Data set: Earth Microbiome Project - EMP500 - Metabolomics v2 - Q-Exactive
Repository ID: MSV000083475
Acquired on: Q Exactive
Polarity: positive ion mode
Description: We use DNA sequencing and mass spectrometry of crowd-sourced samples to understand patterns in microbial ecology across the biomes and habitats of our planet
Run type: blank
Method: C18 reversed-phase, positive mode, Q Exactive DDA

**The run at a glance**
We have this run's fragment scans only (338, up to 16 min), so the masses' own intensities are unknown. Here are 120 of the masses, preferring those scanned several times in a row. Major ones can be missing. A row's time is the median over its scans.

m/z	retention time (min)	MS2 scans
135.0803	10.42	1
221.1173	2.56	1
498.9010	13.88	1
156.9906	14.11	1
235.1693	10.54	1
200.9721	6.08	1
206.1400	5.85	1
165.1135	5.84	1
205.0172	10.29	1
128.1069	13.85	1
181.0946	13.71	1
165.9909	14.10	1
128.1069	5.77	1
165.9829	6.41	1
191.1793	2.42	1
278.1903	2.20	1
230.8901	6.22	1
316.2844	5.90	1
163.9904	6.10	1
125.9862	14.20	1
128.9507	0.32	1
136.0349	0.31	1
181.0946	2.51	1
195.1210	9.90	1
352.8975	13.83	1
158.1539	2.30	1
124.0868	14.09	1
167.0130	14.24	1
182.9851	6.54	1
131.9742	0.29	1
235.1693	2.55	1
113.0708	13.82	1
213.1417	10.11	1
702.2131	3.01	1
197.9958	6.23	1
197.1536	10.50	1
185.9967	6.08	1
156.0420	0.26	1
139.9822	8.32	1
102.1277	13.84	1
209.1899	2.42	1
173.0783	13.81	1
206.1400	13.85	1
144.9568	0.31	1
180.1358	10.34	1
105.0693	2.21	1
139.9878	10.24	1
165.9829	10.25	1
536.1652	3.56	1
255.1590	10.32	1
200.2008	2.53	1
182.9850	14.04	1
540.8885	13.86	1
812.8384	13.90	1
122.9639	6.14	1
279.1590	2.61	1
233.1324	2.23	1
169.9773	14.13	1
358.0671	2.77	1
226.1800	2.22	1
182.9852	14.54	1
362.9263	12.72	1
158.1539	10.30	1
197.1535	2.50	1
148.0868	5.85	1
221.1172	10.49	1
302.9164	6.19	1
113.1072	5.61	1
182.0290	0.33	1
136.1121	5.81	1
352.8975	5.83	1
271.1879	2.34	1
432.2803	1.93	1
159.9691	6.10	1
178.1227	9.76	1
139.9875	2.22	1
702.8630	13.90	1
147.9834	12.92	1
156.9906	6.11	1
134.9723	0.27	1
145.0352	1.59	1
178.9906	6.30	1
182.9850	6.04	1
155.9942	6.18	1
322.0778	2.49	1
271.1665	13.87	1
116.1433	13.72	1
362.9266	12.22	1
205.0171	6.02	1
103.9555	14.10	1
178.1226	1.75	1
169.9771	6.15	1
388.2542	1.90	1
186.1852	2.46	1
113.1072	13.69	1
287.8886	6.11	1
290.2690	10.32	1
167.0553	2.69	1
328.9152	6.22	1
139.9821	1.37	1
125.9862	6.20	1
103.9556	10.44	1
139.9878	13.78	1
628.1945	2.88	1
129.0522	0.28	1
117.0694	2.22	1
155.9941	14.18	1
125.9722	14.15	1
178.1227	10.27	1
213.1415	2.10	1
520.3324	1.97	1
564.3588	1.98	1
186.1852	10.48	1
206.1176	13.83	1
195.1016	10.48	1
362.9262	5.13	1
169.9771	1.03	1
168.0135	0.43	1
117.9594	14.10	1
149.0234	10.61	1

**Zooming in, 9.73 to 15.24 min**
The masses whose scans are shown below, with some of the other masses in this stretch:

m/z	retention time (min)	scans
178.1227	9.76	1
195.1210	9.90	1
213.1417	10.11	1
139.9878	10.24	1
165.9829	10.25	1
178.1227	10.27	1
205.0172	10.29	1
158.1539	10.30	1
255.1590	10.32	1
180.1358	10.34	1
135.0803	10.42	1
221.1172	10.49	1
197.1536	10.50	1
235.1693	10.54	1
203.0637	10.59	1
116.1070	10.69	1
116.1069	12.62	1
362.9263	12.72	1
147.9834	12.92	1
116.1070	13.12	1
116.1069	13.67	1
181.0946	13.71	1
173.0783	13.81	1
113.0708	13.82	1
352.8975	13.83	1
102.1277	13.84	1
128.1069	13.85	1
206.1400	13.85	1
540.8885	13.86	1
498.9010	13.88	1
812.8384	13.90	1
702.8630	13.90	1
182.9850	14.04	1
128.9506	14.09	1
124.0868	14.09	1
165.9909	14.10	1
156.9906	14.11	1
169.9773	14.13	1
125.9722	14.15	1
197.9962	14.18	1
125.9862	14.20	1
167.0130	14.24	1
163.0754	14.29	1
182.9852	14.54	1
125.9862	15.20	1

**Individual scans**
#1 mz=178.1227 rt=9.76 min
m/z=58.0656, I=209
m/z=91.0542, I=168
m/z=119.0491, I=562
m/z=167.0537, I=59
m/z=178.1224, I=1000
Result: The ion is C11H16NO+.
Ranked candidates for C11H16NO [M]+:
0.18 (3-formylphenyl)methyl-trimethylazanium, C[N+](C)(C)Cc1cccc(C=O)c1
0.18 (2-formylphenyl)methyl-trimethylazanium, C[N+](C)(C)Cc1ccccc1C=O
0.16 trimethyl(phenacyl)azanium, C[N+](C)(C)CC(=O)c1ccccc1
0.04 (4-formylphenyl)methyl-trimethylazanium, C[N+](C)(C)Cc1ccc(C=O)cc1
0.44 other
Peak formulas, by exact mass:
178.1224: precursor
119.0491: C8H7O+ (loss of C3H9N)
91.0542: C7H7+ (loss of C4H9NO)
58.0656: C3H8N+

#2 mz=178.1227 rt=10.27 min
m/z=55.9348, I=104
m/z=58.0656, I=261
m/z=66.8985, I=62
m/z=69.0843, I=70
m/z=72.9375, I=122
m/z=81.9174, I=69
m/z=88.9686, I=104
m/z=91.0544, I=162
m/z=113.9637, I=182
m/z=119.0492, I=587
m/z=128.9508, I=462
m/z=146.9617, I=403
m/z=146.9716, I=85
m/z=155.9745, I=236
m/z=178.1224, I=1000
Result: The ion is C11H16NO+.

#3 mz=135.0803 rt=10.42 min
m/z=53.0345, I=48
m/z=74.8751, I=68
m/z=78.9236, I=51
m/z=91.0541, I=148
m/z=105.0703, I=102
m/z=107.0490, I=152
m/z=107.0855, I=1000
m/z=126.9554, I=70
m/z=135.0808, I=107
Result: Likely formula C9H10O ([M+H]+, ion C9H11O+). Class: Benzene and substituted derivatives.
Ranked candidates for C9H10O [M+H]+:
0.15 3,4-Dimethylbenzaldehyde, Cc1ccc(C=O)cc1C
0.07 2,4-Dimethylbenzaldehyde, Cc1ccc(C=O)c(C)c1
0.04 3,5-Dimethylbenzaldehyde, Cc1cc(C)cc(C=O)c1
0.74 other
Peak formulas, by exact mass:
135.0808: precursor
107.0855: C8H11+ (loss of CO)
107.0490: C7H7O+ (loss of C2H4)
105.0703: C8H9+ (loss of CH2O)
91.0541: C7H7+ (loss of C2H4O)

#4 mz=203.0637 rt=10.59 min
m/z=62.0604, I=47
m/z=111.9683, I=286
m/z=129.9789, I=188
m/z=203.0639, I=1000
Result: Tentative composition C11H11N2S+.

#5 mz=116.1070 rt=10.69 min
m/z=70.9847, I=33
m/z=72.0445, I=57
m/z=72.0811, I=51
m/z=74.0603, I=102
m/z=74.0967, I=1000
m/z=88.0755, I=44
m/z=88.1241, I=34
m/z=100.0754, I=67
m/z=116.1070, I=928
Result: The ion is C6H14NO+.
Peak formulas, by exact mass:
116.1070: precursor
100.0754: C5H10NO+ (loss of CH4)
88.0755: C4H10NO+ (loss of C2H4)
74.0967: C4H12N+ (loss of C2H2O)
74.0603: C3H8NO+ (loss of C3H6)
72.0811: C4H10N+ (loss of C2H4O)
72.0445: C3H6NO+ (loss of C3H8)

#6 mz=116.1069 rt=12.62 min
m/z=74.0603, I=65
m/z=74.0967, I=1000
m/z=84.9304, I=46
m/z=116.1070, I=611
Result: The ion is C6H14NO+. Class: Carboxylic acids and derivatives.
Peak formulas, by exact mass:
116.1070: precursor
74.0967: C4H12N+ (loss of C2H2O)
74.0603: C3H8NO+ (loss of C3H6)

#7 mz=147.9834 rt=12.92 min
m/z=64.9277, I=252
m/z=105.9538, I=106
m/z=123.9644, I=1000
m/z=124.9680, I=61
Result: Likely inorganic or metal-containing ion.

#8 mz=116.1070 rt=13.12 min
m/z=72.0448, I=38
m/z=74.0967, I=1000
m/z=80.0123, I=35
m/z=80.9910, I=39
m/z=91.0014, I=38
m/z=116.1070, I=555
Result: The ion is C6H14NO+. Class: Carboxylic acids and derivatives.
Peak formulas, by exact mass:
116.1070: precursor
74.0967: C4H12N+ (loss of C2H2O)

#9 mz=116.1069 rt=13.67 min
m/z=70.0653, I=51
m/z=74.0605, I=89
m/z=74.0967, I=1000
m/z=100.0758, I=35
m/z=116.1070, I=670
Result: The ion is C6H14NO+.
Peak formulas, by exact mass:
116.1070: precursor
74.0967: C4H12N+ (loss of C2H2O)
74.0605: C3H8NO+ (loss of C3H6)
70.0653: C4H8N+ (loss of C2H6O)

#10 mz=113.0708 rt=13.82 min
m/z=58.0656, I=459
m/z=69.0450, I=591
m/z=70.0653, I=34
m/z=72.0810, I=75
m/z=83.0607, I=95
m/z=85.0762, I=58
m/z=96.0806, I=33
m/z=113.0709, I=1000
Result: Likely formula C5H8N2O ([M+H]+, ion C5H9N2O+).
Peak formulas, by exact mass:
113.0709: precursor
85.0762: C4H9N2+ (loss of CO)
83.0607: C4H7N2+ (loss of CH2O)
70.0653: C4H8N+ (loss of HNCO)
69.0450: C3H5N2+ (loss of C2H4O)
58.0656: C3H8N+ (loss of C2HNO)

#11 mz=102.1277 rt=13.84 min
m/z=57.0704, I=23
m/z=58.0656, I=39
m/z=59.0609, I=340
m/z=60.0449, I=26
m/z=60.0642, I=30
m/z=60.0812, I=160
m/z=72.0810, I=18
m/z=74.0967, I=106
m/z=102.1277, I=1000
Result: Likely formula C6H15N ([M+H]+, ion C6H16N+).

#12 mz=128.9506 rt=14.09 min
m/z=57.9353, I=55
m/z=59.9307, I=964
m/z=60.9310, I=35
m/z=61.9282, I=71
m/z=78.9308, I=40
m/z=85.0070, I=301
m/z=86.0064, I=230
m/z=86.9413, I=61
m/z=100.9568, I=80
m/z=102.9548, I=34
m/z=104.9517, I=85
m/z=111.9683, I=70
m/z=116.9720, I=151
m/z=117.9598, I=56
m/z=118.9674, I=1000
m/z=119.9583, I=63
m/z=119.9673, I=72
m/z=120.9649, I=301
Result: Likely inorganic or metal-containing ion.

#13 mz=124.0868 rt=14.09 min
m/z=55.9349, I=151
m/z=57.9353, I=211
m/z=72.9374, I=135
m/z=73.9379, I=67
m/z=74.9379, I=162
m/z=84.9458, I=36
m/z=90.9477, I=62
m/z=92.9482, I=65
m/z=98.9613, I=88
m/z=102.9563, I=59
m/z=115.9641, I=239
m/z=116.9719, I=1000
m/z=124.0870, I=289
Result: Likely inorganic or metal-containing ion.

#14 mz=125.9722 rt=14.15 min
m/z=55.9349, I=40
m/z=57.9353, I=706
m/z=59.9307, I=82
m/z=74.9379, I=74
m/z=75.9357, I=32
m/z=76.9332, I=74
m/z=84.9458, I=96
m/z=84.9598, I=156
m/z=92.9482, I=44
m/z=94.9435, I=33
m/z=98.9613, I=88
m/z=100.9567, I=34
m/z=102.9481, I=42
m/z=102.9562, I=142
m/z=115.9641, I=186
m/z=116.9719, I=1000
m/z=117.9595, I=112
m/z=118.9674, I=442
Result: Likely inorganic or metal-containing ion.

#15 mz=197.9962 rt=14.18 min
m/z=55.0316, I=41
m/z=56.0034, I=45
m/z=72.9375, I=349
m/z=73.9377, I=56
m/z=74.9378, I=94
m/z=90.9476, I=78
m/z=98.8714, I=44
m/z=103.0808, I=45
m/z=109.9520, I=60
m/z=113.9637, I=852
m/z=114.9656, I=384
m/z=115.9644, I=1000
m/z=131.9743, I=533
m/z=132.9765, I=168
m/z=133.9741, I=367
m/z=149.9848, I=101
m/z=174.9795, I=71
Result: Likely inorganic or metal-containing ion.

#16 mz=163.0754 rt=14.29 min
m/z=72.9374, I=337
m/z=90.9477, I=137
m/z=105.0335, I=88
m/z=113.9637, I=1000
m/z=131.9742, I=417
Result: The ion is C10H11O2+. Some main peaks are unassigned, so the spectrum may be mixed.

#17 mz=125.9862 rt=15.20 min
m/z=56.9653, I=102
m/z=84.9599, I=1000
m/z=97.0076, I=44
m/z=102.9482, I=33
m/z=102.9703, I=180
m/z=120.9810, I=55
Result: Likely calcium adduct ion: CaC3H4NO2+.

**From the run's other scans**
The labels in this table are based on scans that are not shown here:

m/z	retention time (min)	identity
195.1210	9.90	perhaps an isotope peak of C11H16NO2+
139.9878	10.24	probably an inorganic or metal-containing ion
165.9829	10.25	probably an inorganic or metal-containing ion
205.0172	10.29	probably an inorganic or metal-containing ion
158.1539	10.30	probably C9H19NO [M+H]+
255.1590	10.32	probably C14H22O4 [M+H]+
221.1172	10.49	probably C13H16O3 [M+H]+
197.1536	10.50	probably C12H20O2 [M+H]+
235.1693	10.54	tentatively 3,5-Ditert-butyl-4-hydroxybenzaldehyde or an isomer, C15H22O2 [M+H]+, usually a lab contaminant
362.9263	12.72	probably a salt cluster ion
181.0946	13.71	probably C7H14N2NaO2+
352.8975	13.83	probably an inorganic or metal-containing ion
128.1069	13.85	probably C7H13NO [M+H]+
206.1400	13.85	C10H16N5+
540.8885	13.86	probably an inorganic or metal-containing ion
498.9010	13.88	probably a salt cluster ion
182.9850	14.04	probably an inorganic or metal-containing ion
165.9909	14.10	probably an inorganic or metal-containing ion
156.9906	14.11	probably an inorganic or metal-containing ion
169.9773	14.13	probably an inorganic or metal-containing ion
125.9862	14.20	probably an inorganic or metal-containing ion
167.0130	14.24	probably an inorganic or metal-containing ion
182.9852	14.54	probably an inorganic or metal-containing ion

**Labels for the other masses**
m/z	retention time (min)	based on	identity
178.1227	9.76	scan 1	C11H16NO+
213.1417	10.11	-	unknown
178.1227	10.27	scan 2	probably C11H16NO+
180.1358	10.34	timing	probably [M+Na]+ of the molecule that gives 158.1539 (C9H19NO)
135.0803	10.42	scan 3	probably C9H10O [M+H]+
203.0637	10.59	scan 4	tentatively C11H11N2S+
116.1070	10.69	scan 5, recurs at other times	C6H14NO+ (perhaps background, or a peak's tail)
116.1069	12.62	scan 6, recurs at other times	C6H14NO+ (perhaps background, or a peak's tail)
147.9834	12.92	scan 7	probably an inorganic or metal-containing ion
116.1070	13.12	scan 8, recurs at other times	C6H14NO+ (perhaps background, or a peak's tail)
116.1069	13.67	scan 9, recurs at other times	C6H14NO+ (perhaps background, or a peak's tail)
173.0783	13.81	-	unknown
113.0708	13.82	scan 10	probably C5H8N2O [M+H]+
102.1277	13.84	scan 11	probably C6H15N [M+H]+
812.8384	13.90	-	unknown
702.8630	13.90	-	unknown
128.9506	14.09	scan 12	probably an inorganic or metal-containing ion
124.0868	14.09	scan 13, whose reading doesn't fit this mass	unknown
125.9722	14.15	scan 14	probably an inorganic or metal-containing ion
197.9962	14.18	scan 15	probably an inorganic or metal-containing ion
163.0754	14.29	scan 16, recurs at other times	probably C10H11O2+ (the spectrum may be mixed) (perhaps background, or a peak's tail)
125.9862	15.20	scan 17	probably a calcium adduct ion

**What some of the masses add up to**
- At 10.30 min, 2 masses probably come from one molecule, C9H19NO: 158.1539 [M+H]+ and 180.1358 [M+Na]+.